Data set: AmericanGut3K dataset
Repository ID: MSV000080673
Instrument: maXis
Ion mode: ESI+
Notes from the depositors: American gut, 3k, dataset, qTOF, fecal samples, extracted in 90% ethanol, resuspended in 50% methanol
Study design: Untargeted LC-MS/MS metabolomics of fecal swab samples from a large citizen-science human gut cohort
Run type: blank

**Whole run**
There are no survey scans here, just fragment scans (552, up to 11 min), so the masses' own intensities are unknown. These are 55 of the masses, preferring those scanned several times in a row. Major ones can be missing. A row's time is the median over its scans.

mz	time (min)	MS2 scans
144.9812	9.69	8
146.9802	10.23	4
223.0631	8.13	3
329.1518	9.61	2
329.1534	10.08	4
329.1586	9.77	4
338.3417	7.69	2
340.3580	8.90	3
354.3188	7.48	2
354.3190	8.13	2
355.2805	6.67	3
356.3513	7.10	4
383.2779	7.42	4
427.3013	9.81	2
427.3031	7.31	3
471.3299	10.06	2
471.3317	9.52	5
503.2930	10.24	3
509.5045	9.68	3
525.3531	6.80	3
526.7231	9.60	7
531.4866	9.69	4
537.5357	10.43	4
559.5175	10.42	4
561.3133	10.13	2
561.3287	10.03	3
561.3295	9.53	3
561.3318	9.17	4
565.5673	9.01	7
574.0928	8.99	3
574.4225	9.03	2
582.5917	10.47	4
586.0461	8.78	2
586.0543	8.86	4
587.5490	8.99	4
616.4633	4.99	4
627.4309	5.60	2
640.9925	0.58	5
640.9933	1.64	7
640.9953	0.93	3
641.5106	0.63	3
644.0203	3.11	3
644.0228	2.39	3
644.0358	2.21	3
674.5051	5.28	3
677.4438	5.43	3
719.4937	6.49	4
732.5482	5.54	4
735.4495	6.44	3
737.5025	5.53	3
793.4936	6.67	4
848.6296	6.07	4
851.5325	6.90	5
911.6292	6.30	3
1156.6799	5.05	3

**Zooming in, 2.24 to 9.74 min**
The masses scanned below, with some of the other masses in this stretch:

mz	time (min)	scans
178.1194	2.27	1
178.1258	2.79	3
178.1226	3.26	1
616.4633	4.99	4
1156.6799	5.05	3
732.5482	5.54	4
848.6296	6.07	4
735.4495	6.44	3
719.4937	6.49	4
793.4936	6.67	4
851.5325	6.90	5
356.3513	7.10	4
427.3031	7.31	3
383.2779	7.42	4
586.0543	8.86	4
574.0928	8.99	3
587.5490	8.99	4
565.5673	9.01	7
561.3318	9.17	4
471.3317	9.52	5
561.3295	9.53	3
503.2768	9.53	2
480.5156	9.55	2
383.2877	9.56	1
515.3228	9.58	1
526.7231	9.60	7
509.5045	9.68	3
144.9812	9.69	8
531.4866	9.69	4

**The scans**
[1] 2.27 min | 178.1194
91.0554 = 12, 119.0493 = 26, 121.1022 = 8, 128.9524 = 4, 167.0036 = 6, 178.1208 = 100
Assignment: Best ion formula, uncertain: C9H17NNaO+. This scan alone may not settle the call.

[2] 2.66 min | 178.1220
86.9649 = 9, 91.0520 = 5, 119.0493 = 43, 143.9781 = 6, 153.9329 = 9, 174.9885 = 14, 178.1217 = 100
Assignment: Best ion formula, uncertain: C11H16NO+.
Assigned peaks:
  119.0493: C8H7O+ (C3H9N lost)
  178.1217: C11H16NO+ (precursor)

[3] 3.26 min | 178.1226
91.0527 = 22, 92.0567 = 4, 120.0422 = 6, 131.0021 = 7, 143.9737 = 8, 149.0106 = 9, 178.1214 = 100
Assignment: Composition C11H16NO+; not identified further. This scan alone may not settle the call.

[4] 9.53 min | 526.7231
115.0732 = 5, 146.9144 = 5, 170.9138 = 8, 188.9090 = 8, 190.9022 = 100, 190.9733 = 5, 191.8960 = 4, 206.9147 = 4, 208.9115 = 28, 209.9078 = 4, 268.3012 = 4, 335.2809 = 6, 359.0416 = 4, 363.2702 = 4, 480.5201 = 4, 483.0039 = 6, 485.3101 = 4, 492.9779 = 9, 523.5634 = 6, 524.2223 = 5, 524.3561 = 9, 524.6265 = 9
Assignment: Reads as inorganic or metal-containing ion. This scan alone may not settle the call.

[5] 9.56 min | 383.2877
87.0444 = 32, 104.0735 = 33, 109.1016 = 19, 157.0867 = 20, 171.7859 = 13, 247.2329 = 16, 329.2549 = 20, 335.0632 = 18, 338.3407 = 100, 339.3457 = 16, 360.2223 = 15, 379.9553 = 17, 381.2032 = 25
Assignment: Losses from the precursor: 3 H2O to 329.2549. By mass alone: 109.1016 C8H13+, 87.0444 C4H7O2+.

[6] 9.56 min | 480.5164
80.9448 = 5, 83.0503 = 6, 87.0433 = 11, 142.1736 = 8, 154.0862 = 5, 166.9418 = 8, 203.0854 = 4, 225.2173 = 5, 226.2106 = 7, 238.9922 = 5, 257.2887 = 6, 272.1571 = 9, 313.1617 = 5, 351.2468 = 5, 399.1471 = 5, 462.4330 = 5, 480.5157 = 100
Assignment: Best ion formula, uncertain: C32H66NO+. This scan alone may not settle the call.

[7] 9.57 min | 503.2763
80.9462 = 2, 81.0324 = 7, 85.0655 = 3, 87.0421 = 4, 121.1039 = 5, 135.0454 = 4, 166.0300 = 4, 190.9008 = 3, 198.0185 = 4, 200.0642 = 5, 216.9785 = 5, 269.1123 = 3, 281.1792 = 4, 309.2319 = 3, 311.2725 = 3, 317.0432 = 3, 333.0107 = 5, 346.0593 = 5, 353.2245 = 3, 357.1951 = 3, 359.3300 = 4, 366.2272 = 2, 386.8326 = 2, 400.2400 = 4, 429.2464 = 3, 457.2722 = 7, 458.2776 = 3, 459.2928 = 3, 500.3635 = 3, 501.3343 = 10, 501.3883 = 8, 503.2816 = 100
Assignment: Losses from the precursor: CH2O2 to 457.2722. By mass alone: 85.0655 C5H9O+.

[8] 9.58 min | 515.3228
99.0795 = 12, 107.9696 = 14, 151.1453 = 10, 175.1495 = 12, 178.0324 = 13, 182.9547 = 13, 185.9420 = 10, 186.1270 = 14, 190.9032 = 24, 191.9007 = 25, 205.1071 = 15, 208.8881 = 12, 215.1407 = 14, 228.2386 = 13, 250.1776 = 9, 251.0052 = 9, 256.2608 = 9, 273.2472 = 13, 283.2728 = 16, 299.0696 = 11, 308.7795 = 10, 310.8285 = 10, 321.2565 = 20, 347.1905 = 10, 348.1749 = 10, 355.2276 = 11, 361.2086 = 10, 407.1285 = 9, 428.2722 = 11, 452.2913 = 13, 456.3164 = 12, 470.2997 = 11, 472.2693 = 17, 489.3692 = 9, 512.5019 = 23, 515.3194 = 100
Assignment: Best ion formula, uncertain: C27H47O9+. This scan alone may not settle the call.

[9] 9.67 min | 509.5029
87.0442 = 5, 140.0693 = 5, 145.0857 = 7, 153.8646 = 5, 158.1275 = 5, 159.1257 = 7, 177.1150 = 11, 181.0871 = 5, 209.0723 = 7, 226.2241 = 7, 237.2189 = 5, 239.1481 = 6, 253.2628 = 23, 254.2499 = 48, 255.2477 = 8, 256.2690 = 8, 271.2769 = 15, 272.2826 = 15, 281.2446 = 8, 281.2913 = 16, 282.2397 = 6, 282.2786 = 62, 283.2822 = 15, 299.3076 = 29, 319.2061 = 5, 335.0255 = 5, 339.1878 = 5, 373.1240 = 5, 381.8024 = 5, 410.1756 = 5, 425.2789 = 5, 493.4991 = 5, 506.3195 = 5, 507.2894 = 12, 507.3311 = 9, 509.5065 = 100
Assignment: Composition C32H65N2O2+; not identified further. This scan alone may not settle the call.

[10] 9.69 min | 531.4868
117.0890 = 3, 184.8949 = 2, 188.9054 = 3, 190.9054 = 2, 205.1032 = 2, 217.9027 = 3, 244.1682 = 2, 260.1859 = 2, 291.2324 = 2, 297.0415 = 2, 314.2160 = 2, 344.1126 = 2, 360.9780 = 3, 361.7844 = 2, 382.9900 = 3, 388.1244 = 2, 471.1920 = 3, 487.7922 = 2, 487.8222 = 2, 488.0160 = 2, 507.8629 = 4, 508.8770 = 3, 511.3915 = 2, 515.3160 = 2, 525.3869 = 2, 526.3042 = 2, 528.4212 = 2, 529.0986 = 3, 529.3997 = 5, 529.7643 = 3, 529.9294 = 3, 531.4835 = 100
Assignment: Composition C32H64N2NaO2+; not identified further. Another ion of the same compound would help confirm this.

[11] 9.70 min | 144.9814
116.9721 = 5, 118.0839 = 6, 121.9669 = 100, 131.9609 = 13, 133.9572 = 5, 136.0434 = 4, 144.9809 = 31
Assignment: Reads as inorganic or metal-containing ion.

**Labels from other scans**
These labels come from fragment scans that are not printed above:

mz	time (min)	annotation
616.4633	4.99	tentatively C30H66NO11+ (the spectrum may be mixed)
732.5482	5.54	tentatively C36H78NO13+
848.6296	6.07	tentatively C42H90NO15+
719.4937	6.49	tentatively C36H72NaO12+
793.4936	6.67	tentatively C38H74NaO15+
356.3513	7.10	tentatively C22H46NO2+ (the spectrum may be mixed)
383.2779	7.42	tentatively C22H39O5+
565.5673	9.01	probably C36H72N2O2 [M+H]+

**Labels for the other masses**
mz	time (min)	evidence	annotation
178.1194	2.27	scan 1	tentatively C9H17NNaO+
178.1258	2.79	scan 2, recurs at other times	tentatively C11H16NO+ (perhaps background, or a peak's tail)
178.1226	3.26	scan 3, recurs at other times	probably C11H16NO+ (perhaps background, or a peak's tail)
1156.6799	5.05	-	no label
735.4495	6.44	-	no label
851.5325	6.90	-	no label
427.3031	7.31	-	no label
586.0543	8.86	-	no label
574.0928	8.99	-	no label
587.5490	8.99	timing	probably [M+Na]+ of the molecule that gives 565.5673 (C36H72N2O2)
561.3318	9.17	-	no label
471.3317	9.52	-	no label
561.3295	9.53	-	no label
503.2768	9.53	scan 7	no label
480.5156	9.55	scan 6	tentatively C32H66NO+
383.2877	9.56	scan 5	no label
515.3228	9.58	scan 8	tentatively C27H47O9+
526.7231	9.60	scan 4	probably an inorganic or metal-containing ion
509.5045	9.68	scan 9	probably C32H65N2O2+
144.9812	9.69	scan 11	probably an inorganic or metal-containing ion
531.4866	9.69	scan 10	probably C32H64N2NaO2+

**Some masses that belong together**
- At 9.01 min, 2 masses probably come from one molecule, C36H72N2O2: 565.5673 [M+H]+ and 587.5490 [M+Na]+.